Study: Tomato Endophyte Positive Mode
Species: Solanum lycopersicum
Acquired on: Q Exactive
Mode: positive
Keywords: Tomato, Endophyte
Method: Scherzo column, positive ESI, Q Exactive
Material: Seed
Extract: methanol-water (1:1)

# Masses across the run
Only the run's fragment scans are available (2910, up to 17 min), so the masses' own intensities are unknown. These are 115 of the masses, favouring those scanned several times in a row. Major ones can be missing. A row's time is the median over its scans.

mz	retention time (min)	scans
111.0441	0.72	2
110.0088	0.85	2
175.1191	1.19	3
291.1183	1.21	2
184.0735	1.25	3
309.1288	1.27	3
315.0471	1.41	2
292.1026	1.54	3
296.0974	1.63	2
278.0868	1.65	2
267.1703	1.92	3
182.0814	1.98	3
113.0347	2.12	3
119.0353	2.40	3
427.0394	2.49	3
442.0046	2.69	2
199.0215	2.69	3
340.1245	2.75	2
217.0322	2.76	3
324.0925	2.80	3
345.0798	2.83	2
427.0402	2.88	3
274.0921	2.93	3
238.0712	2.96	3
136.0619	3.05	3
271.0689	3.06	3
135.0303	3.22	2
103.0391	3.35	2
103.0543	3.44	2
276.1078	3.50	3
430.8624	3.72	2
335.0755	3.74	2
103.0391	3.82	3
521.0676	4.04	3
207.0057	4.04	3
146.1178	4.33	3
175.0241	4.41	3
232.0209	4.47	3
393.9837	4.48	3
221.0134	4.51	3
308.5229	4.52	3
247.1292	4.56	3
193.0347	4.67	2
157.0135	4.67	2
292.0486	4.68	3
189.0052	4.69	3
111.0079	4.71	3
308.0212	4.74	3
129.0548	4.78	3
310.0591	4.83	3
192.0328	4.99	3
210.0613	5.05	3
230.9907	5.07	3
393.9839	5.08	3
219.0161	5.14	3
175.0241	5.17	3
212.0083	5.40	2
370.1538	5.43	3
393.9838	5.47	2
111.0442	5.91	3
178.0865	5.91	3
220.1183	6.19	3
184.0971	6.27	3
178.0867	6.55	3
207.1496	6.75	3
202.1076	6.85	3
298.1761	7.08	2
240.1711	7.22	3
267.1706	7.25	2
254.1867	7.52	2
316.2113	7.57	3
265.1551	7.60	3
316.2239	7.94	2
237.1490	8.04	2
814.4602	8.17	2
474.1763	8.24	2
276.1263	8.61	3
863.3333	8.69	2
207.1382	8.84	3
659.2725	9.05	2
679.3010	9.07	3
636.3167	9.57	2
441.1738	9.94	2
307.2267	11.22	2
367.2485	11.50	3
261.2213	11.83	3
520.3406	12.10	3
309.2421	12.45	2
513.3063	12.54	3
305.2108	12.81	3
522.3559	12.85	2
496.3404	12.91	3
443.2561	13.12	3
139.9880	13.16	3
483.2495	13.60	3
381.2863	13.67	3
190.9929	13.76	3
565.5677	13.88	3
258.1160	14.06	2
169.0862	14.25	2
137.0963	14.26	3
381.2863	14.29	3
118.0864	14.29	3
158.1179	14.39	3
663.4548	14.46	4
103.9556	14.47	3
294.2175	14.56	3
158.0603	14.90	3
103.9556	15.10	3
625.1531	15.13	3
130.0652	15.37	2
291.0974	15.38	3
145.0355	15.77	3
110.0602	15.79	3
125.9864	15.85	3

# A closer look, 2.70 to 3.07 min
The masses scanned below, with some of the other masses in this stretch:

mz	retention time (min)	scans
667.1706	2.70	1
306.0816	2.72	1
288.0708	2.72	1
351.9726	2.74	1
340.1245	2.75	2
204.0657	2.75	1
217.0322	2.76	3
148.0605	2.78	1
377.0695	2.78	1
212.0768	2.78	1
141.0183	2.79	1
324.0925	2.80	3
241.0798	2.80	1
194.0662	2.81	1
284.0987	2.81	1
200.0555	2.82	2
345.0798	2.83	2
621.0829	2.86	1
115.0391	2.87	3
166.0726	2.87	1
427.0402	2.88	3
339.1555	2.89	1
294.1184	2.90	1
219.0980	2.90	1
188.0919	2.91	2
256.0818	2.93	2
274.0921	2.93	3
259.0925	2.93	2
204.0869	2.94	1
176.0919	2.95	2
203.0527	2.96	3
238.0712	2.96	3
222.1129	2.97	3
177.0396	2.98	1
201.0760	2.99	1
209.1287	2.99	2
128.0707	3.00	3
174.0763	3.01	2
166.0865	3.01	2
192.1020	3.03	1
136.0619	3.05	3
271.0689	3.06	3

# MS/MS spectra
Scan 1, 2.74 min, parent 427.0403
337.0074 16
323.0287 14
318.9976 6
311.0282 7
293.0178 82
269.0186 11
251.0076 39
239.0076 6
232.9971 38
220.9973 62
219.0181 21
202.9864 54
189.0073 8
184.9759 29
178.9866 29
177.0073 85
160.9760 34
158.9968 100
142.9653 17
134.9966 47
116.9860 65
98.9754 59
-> Losses from the precursor: C6H8O6 to 251.0076. Candidate ion formulas, none certain: C11H15N4O12S+, score 0.20. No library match.

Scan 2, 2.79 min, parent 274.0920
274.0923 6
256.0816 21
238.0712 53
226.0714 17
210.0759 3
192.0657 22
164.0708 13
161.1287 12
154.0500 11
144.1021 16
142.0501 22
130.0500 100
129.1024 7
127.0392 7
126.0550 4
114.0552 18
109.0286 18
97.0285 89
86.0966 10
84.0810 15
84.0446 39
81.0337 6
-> Ion formula C11H16NO7+; adduct and structure open. Estimated probability 0.99. Class: Carboxylic acids and derivatives.
Assigned peaks: 81.0337 C5H5O+ loss of C6H11NO6; 84.0446 C4H6NO+ loss of C7H10O6; 84.0810 C5H10N+ loss of C6H6O7; 86.0966 C5H12N+ loss of C6H4O7; 97.0285 C5H5O2+ loss of C6H11NO5; 109.0286 C6H5O2+ loss of C5H11NO5; 114.0552 C5H8NO2+ loss of C6H8O5; 126.0550 C6H8NO2+ loss of C5H8O5; 127.0392 C6H7O3+ loss of C5H9NO4; 130.0500 C5H8NO3+ loss of C6H8O4; 142.0501 C6H8NO3+ loss of C5H8O4; 144.1021 C7H14NO2+ loss of C4H2O5; 154.0500 C7H8NO3+ loss of C4H8O4; 164.0708 C9H10NO2+ loss of C2H6O5; 192.0657 C10H10NO3+; 226.0714 C10H12NO5+ loss of CH4O2; 238.0712 C11H12NO5+ loss of 2 H2O; 256.0816 C11H14NO6+ loss of H2O; 274.0923 precursor
Ranked candidates for C11H17NO8 [M+H-H2O]+: N-Fructosyl pyroglutamate, O=C(O)C1CCC(=O)N1CC1(O)OC(CO)C(O)C1O (12%); O=C(O)C1CCC(=O)N1CC1(O)OCC(O)C(O)C1O (7%); O=C(CN1C(=O)CCC1C(=O)O)C(O)C(O)C(O)CO (4%); other (77%)

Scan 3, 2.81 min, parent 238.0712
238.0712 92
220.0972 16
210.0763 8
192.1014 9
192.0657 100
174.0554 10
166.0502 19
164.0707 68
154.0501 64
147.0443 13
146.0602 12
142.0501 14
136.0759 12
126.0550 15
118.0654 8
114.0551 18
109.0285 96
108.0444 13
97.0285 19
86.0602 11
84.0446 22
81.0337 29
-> Ion formula C11H12NO5+; adduct and structure open. Estimated probability 1.00. Class: Carboxylic acids and derivatives.
Assigned peaks: 81.0337 C5H5O+ loss of C6H7NO4; 84.0446 C4H6NO+ loss of C7H6O4; 86.0602 C4H8NO+ loss of C7H4O4; 97.0285 C5H5O2+ loss of C6H7NO3; 108.0444 C6H6NO+ loss of C5H6O4; 109.0285 C6H5O2+ loss of C5H7NO3; 114.0551 C5H8NO2+ loss of C6H4O3; 118.0654 C8H8N+ loss of C3H4O5; 126.0550 C6H8NO2+ loss of C5H4O3; 136.0759 C8H10NO+ loss of C3H2O4; 142.0501 C6H8NO3+ loss of C5H4O2; 146.0602 C9H8NO+ loss of C2H4O4; 147.0443 C9H7O2+ loss of C2H5NO3; 154.0501 C7H8NO3+ loss of C4H4O2; 164.0707 C9H10NO2+ loss of C2H2O3; 166.0502 C8H8NO3+ loss of C3H4O2; 174.0554 C10H8NO2+ loss of CH2O2 + H2O; 192.0657 C10H10NO3+ loss of CH2O2; 210.0763 C10H12NO4+ loss of CO; 238.0712 precursor

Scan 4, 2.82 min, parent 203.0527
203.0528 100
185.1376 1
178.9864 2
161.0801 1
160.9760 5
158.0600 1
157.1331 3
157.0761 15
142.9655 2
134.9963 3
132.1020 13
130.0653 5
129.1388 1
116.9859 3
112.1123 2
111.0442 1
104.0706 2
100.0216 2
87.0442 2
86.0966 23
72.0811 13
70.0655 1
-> By mass alone: 157.0761 C10H9N2+, 130.0653 C9H8N+, 87.0442 C4H7O2+. Commonly read as 130.0653 (indole methylene), though other structures fit. No formula scored well. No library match.

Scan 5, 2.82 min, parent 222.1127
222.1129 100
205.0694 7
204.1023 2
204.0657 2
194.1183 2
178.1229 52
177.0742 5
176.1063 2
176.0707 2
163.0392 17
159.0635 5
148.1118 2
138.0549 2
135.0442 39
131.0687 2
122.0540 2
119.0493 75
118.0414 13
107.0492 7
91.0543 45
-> Ion formula C12H16NO3+; adduct and structure open. Estimated probability 1.00.
Assigned peaks: 91.0543 C7H7+ loss of C5H9NO3; 107.0492 C7H7O+ loss of C5H9NO2; 118.0414 C8H6O+•; 119.0493 C8H7O+ loss of C4H9NO2; 135.0442 C8H7O2+ loss of C4H9NO; 163.0392 C9H7O3+ loss of C3H9N; 178.1229 C11H16NO+ loss of CO2; 222.1129 precursor

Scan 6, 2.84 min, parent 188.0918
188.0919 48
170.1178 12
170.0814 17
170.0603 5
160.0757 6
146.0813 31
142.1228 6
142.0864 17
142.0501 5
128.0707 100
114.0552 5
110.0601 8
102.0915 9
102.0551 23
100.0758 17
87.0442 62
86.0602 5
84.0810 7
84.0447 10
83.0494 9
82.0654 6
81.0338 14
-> Ion formula C8H14NO4+; adduct and structure open. Estimated probability 0.99.
Assigned peaks: 81.0338 C5H5O+ loss of C3H9NO3; 82.0654 C5H8N+ loss of C3H6O4; 83.0494 C5H7O+ loss of C3H7NO3; 84.0447 C4H6NO+ loss of C4H8O3; 84.0810 C5H10N+ loss of C3H4O4; 86.0602 C4H8NO+ loss of C4H6O3; 87.0442 C4H7O2+ loss of C4H7NO2; 100.0758 C5H10NO+ loss of C3H4O3; 102.0551 C4H8NO2+ loss of C4H6O2; 102.0915 C5H12NO+ loss of C3H2O3; 110.0601 C6H8NO+ loss of C2H6O3; 114.0552 C5H8NO2+ loss of C3H6O2; 128.0707 C6H10NO2+ loss of C2H4O2; 142.0501 C6H8NO3+ loss of C2H6O; 142.0864 C7H12NO2+ loss of CH2O2; 146.0813 C6H12NO3+ loss of C2H2O; 170.0814 C8H12NO3+ loss of H2O; 188.0919 precursor

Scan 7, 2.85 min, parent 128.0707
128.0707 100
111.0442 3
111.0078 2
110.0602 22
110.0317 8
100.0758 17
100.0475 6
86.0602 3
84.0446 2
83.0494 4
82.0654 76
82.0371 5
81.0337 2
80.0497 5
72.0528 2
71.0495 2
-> Ion formula C6H10NO2+; adduct and structure open. Estimated probability 1.00.
Assigned peaks: 80.0497 C5H6N+ loss of CH4O2; 82.0654 C5H8N+ loss of CH2O2; 83.0494 C5H7O+ loss of CH3NO; 100.0758 C5H10NO+ loss of CO; 110.0602 C6H8NO+ loss of H2O; 111.0442 C6H7O2+ loss of NH3; 128.0707 precursor

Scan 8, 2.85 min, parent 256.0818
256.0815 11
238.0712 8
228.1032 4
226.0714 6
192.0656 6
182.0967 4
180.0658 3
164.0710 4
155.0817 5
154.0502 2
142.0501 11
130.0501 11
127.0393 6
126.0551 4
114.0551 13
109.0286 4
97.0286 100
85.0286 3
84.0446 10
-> Ion formula C11H14NO6+; adduct and structure open. Estimated probability 0.99. Class: Carboxylic acids and derivatives.
Assigned peaks: 84.0446 C4H6NO+ loss of C7H8O5; 97.0286 C5H5O2+ loss of C6H9NO4; 109.0286 C6H5O2+ loss of C5H9NO4; 114.0551 C5H8NO2+ loss of C6H6O4; 126.0551 C6H8NO2+ loss of C5H6O4; 127.0393 C6H7O3+ loss of C5H7NO3; 130.0501 C5H8NO3+ loss of C6H6O3; 142.0501 C6H8NO3+ loss of C5H6O3; 192.0656 C10H10NO3+ loss of CH2O2 + H2O; 226.0714 C10H12NO5+ loss of CH2O; 238.0712 C11H12NO5+ loss of H2O; 256.0815 precursor

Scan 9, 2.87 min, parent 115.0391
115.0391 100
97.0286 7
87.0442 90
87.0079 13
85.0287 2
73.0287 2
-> Ion formula C5H7O3+; adduct and structure open. Estimated probability 1.00.
Assigned peaks: 87.0079 C3H3O3+ loss of C2H4; 87.0442 C4H7O2+ loss of CO; 97.0286 C5H5O2+ loss of H2O; 115.0391 precursor

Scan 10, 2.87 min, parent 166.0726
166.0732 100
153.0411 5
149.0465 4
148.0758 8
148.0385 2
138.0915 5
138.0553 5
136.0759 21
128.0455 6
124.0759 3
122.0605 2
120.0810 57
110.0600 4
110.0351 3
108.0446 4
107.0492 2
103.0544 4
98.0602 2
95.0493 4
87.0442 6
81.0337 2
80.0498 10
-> C6H8N5O+; most likely C6H7N5O as [M+H]+. No structure assigned.

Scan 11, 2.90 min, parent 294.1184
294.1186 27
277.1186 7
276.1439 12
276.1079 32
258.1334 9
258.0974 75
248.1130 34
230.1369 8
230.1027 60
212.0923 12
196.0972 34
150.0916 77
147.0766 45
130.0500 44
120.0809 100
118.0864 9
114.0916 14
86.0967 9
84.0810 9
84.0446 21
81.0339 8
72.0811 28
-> C11H20NO8+; most likely C11H19NO8 as [M+H]+. No structure assigned. Estimated probability 0.89. Class: Carboxylic acids and derivatives.
Assigned peaks: 72.0811 C4H10N+; 81.0339 C5H5O+; 84.0446 C4H6NO+; 84.0810 C5H10N+; 86.0967 C5H12N+; 114.0916 C6H12NO+ loss of C5H8O7; 118.0864 C5H12NO2+ loss of C6H8O6; 120.0809 C8H10N+; 130.0500 C5H8NO3+ loss of C6H12O5; 150.0916 C9H12NO+; 196.0972 C10H14NO3+; 212.0923 C10H14NO4+; 230.1027 C10H16NO5+ loss of CH2O2 + H2O; 248.1130 C10H18NO6+ loss of CH2O2; 258.0974 C11H16NO6+ loss of 2 H2O; 276.1079 C11H18NO7+ loss of H2O; 294.1186 precursor
Ranked candidates for C11H19NO8 [M+H]+: CC(C)C(NC(=O)C1OC(O)C(O)C(O)C1O)C(=O)O (in silico) (12%); CC(C)C(NC(=O)C(O)C(O)C(O)C(O)C=O)C(=O)O (in silico) (4%); other (84%)

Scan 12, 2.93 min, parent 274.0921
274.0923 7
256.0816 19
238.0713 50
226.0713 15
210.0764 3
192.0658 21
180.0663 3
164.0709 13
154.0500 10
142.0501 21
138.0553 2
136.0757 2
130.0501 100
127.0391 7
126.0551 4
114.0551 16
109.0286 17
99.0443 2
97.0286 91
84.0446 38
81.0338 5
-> Ion formula C11H16NO7+; adduct and structure open. Estimated probability 0.99. Class: Carboxylic acids and derivatives.
Assigned peaks: 81.0338 C5H5O+ loss of C6H11NO6; 84.0446 C4H6NO+ loss of C7H10O6; 97.0286 C5H5O2+ loss of C6H11NO5; 109.0286 C6H5O2+ loss of C5H11NO5; 114.0551 C5H8NO2+ loss of C6H8O5; 127.0391 C6H7O3+ loss of C5H9NO4; 130.0501 C5H8NO3+ loss of C6H8O4; 142.0501 C6H8NO3+ loss of C5H8O4; 154.0500 C7H8NO3+ loss of C4H8O4; 164.0709 C9H10NO2+ loss of C2H6O5; 192.0658 C10H10NO3+; 226.0713 C10H12NO5+ loss of CH4O2; 238.0713 C11H12NO5+ loss of 2 H2O; 256.0816 C11H14NO6+ loss of H2O; 274.0923 precursor
Ranked candidates for C11H17NO8 [M+H-H2O]+: N-Fructosyl pyroglutamate, O=C(O)C1CCC(=O)N1CC1(O)OC(CO)C(O)C1O (12%); O=C(O)C1CCC(=O)N1CC1(O)OCC(O)C(O)C1O (7%); O=C(CN1C(=O)CCC1C(=O)O)C(O)C(O)C(O)CO (4%); other (77%)

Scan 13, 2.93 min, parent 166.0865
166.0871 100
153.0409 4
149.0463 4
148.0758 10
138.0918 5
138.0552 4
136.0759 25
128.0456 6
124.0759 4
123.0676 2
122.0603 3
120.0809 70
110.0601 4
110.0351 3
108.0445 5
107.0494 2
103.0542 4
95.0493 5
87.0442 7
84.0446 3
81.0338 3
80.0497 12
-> Ion formula C9H12NO2+; adduct and structure open. Estimated probability 0.99.
Assigned peaks: 80.0497 C5H6N+ loss of C4H6O2; 84.0446 C4H6NO+ loss of C5H6O; 87.0442 C4H7O2+ loss of C5H5N; 95.0493 C6H7O+ loss of C3H5NO; 103.0542 C8H7+ loss of CH5NO2; 108.0445 C6H6NO+ loss of C3H6O; 110.0601 C6H8NO+ loss of C3H4O; 120.0809 C8H10N+ loss of CH2O2; 122.0603 C7H8NO+ loss of C2H4O; 124.0759 C7H10NO+ loss of C2H2O; 136.0759 C8H10NO+ loss of CH2O; 138.0552 C7H8NO2+ loss of C2H4; 138.0918 C8H12NO+ loss of CO; 148.0758 C9H10NO+ loss of H2O; 166.0871 precursor

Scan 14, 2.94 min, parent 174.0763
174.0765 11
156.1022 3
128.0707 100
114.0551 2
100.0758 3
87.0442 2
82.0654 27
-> C7H12NO4+; most likely C7H11NO4 as [M+H]+. No structure assigned. Estimated probability 0.97.
Assigned peaks: 82.0654 C5H8N+ loss of C2H4O4; 128.0707 C6H10NO2+ loss of CH2O2; 174.0765 precursor

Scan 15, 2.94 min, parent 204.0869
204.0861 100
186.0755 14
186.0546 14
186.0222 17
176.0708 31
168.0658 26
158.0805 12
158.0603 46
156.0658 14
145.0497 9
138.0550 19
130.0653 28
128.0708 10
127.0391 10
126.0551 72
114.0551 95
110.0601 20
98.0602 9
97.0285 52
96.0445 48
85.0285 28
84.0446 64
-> Ion formula C8H14NO5+; adduct and structure open. Estimated probability 1.00. Class: Organooxygen compounds.
Assigned peaks: 84.0446 C4H6NO+ loss of C4H8O4; 85.0285 C4H5O2+ loss of C4H9NO3; 96.0445 C5H6NO+ loss of C3H8O4; 97.0285 C5H5O2+ loss of C3H9NO3; 98.0602 C5H8NO+ loss of C3H6O4; 110.0601 C6H8NO+ loss of C2H6O4; 114.0551 C5H8NO2+ loss of C3H6O3; 126.0551 C6H8NO2+ loss of C2H6O3; 127.0391 C6H7O3+ loss of C2H7NO2; 128.0708 C6H10NO2+ loss of C2H4O3; 138.0550 C7H8NO2+; 145.0497 C6H9O4+ loss of C2H5NO; 156.0658 C7H10NO3+ loss of CH4O2; 158.0805 C7H12NO3+ loss of CH2O2; 168.0658 C8H10NO3+ loss of 2 H2O; 186.0755 C8H12NO4+ loss of H2O; 204.0861 precursor

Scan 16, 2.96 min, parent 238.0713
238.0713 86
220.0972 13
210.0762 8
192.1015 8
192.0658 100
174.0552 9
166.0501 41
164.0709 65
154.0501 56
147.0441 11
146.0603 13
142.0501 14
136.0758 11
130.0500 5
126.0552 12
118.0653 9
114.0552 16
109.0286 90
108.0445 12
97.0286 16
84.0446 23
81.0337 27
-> Ion formula C11H12NO5+; adduct and structure open. Estimated probability 1.00. Class: Carboxylic acids and derivatives.
Assigned peaks: 81.0337 C5H5O+ loss of C6H7NO4; 84.0446 C4H6NO+ loss of C7H6O4; 97.0286 C5H5O2+ loss of C6H7NO3; 108.0445 C6H6NO+ loss of C5H6O4; 109.0286 C6H5O2+ loss of C5H7NO3; 114.0552 C5H8NO2+ loss of C6H4O3; 118.0653 C8H8N+ loss of C3H4O5; 126.0552 C6H8NO2+ loss of C5H4O3; 130.0500 C5H8NO3+ loss of C6H4O2; 136.0758 C8H10NO+ loss of C3H2O4; 142.0501 C6H8NO3+ loss of C5H4O2; 146.0603 C9H8NO+ loss of C2H4O4; 147.0441 C9H7O2+ loss of C2H5NO3; 154.0501 C7H8NO3+ loss of C4H4O2; 164.0709 C9H10NO2+ loss of C2H2O3; 166.0501 C8H8NO3+ loss of C3H4O2; 174.0552 C10H8NO2+ loss of CH2O2 + H2O; 192.0658 C10H10NO3+ loss of CH2O2; 210.0762 C10H12NO4+ loss of CO; 238.0713 precursor

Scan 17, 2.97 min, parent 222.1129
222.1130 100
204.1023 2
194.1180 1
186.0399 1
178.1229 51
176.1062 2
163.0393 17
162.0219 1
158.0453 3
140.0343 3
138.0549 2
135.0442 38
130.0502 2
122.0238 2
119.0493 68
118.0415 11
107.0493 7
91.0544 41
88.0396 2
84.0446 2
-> Ion formula C12H16NO3+; adduct and structure open. Estimated probability 1.00.
Assigned peaks: 91.0544 C7H7+ loss of C5H9NO3; 107.0493 C7H7O+ loss of C5H9NO2; 118.0415 C8H6O+•; 119.0493 C8H7O+ loss of C4H9NO2; 135.0442 C8H7O2+ loss of C4H9NO; 140.0343 C6H6NO3+ loss of C6H10; 163.0393 C9H7O3+ loss of C3H9N; 178.1229 C11H16NO+ loss of CO2; 222.1130 precursor

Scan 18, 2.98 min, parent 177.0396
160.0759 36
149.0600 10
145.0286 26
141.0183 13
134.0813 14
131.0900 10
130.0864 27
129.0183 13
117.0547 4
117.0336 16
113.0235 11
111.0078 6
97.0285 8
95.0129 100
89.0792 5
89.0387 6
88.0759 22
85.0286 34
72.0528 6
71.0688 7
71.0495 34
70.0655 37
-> Losses from the precursor: 2 H2O to 141.0183, CH2O2 + H2O to 113.0235. By mass alone: 113.0235 C5H5O3+, 111.0078 C5H3O3+, 97.0285 C5H5O2+, 85.0286 C4H5O2+, 71.0495 C4H7O+. No formula scored well. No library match.

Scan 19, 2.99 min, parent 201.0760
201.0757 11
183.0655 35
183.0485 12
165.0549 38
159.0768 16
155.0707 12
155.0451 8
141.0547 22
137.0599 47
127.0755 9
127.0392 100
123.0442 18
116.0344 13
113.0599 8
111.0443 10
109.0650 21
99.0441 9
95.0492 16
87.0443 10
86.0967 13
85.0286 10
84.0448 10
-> Formula C9H12O5 ([M+H]+), rings plus double bonds: 4. No structure assigned.
Assigned peaks: 85.0286 C4H5O2+ loss of C5H8O3; 87.0443 C4H7O2+ loss of C5H6O3; 95.0492 C6H7O+ loss of C3H6O4; 99.0441 C5H7O2+ loss of C4H6O3; 109.0650 C7H9O+ loss of C2H4O4; 111.0443 C6H7O2+ loss of C3H6O3; 113.0599 C6H9O2+ loss of C3H4O3; 123.0442 C7H7O2+ loss of C2H6O3; 127.0392 C6H7O3+ loss of C3H6O2; 127.0755 C7H11O2+ loss of C2H2O3; 137.0599 C8H9O2+ loss of CH2O2 + H2O; 141.0547 C7H9O3+ loss of C2H4O2; 155.0707 C8H11O3+ loss of CH2O2; 165.0549 C9H9O3+ loss of 2 H2O; 183.0655 C9H11O4+ loss of H2O; 201.0757 precursor

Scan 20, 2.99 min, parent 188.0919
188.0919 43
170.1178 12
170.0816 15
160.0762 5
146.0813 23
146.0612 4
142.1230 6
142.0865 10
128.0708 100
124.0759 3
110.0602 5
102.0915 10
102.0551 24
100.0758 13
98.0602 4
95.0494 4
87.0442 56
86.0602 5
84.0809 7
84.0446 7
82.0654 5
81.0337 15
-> Ion formula C8H14NO4+; adduct and structure open. Estimated probability 0.99.
Assigned peaks: 81.0337 C5H5O+ loss of C3H9NO3; 82.0654 C5H8N+ loss of C3H6O4; 84.0446 C4H6NO+ loss of C4H8O3; 84.0809 C5H10N+ loss of C3H4O4; 86.0602 C4H8NO+ loss of C4H6O3; 87.0442 C4H7O2+ loss of C4H7NO2; 100.0758 C5H10NO+ loss of C3H4O3; 102.0551 C4H8NO2+ loss of C4H6O2; 102.0915 C5H12NO+ loss of C3H2O3; 110.0602 C6H8NO+ loss of C2H6O3; 128.0708 C6H10NO2+ loss of C2H4O2; 142.0865 C7H12NO2+ loss of CH2O2; 146.0813 C6H12NO3+ loss of C2H2O; 170.0816 C8H12NO3+ loss of H2O; 188.0919 precursor

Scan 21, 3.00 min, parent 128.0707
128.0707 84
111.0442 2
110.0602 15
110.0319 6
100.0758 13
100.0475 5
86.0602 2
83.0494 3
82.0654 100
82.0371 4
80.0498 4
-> Ion formula C6H10NO2+; adduct and structure open. Estimated probability 1.00.
Assigned peaks: 82.0654 C5H8N+ loss of CH2O2; 100.0758 C5H10NO+ loss of CO; 110.0602 C6H8NO+ loss of H2O; 128.0707 precursor

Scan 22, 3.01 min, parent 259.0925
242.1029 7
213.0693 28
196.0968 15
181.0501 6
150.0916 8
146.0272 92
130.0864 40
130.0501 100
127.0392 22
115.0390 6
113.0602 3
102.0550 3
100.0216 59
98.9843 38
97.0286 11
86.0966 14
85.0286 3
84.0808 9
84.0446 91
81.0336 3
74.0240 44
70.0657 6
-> Ion formula C10H15N2O6+; adduct and structure open. This scan alone may not settle the call. Estimated probability 0.98.
Assigned peaks: 70.0657 C4H8N+ loss of C6H7NO6; 74.0240 C2H4NO2+ loss of C8H11NO4; 84.0446 C4H6NO+ loss of C6H9NO5; 84.0808 C5H10N+ loss of C5H5NO6; 86.0966 C5H12N+ loss of C5H3NO6; 97.0286 C5H5O2+ loss of C5H10N2O4; 115.0390 C5H7O3+ loss of C5H8N2O3; 127.0392 C6H7O3+ loss of C4H8N2O3; 130.0501 C5H8NO3+ loss of C5H7NO3; 130.0864 C6H12NO2+ loss of C4H3NO4; 150.0916 C9H12NO+ loss of CH3NO5; 181.0501 C9H9O4+ loss of CH6N2O2

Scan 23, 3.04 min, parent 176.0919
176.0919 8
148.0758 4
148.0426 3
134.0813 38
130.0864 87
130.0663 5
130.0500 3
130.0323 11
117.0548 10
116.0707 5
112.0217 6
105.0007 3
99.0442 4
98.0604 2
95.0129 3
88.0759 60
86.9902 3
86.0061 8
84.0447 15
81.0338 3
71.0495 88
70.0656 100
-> C7H14NO4+; most likely C7H13NO4 as [M+H]+. No structure assigned. Estimated probability 0.98.
Assigned peaks: 70.0656 C4H8N+ loss of C3H6O4; 71.0495 C4H7O+ loss of C3H7NO3; 84.0447 C4H6NO+ loss of C3H8O3; 88.0759 C4H10NO+ loss of C3H4O3; 99.0442 C5H7O2+ loss of C2H7NO2; 116.0707 C5H10NO2+ loss of C2H4O2; 117.0548 C5H9O3+ loss of C2H5NO; 130.0864 C6H12NO2+ loss of CH2O2; 134.0813 C5H12NO3+ loss of C2H2O; 176.0919 precursor
Ranked candidates for C7H13NO4 [M+H]+: 5-acetamido-2-hydroxypentanoic acid, CC(=O)NCCCC(O)C(=O)O (11%); 2-acetamido-5-hydroxypentanoic acid, CC(=O)NC(CCCO)C(=O)O (in silico) (7%); other (82%)

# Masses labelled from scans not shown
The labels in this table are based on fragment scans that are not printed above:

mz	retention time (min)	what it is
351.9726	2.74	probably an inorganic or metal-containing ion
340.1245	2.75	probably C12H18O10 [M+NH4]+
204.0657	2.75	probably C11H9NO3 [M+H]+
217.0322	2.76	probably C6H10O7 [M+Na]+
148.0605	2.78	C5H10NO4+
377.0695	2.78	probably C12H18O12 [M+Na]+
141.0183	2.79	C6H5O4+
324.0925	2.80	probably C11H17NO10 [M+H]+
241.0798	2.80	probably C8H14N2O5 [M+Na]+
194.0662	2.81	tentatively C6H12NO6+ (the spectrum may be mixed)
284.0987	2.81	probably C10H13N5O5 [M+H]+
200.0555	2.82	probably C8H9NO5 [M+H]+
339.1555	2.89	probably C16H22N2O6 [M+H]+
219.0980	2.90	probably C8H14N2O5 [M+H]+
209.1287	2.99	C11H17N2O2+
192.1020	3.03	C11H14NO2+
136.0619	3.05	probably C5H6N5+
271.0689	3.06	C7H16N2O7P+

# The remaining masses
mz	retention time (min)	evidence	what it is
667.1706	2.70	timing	probably [2M+Na]+ of the molecule that gives 340.1245 (C12H18O10)
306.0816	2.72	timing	probably [M+H-H2O]+ of the molecule that gives 324.0925 (C11H17NO10)
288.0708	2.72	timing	probably [M+H-2H2O]+ of the molecule that gives 324.0925 (C11H17NO10)
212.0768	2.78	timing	probably [M+NH4]+ of the molecule that gives 217.0322 (C6H10O7)
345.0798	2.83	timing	probably [M+Na]+ of the molecule that gives 340.1245 (C12H18O10)
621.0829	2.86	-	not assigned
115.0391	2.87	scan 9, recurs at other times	C5H7O3+ (perhaps background, or a peak's tail)
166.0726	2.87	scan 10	probably C6H7N5O [M+H]+
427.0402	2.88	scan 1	not assigned
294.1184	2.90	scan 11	probably C11H19NO8 [M+H]+
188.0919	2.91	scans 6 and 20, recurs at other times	C8H14NO4+ (perhaps background, or a peak's tail)
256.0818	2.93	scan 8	C11H14NO6+
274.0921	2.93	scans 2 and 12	C11H16NO7+
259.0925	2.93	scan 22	probably C10H15N2O6+
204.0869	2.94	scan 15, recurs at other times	C8H14NO5+ (perhaps background, or a peak's tail)
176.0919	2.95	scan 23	probably C7H13NO4 [M+H]+
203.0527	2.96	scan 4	not assigned
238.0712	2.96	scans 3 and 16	C11H12NO5+
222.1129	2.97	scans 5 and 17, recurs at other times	C12H16NO3+ (perhaps background, or a peak's tail)
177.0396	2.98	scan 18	not assigned
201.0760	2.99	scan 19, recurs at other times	probably C9H12O5 [M+H]+ (perhaps background, or a peak's tail)
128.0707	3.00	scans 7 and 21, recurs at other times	C6H10NO2+ (perhaps background, or a peak's tail)
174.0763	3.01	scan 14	probably C7H11NO4 [M+H]+
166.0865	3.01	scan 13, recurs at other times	C9H12NO2+ (perhaps background, or a peak's tail)

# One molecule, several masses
- At 2.75 min, 3 masses probably come from one molecule, C12H18O10: 340.1245 [M+NH4]+, 345.0798 [M+Na]+ and 667.1706 [2M+Na]+.
- At 2.76 min, 2 masses probably come from one molecule, C6H10O7: 217.0322 [M+Na]+ and 212.0768 [M+NH4]+.
- At 2.80 min, 3 masses probably come from one molecule, C11H17NO10: 324.0925 [M+H]+, 306.0816 [M+H-H2O]+ and 288.0708 [M+H-2H2O]+.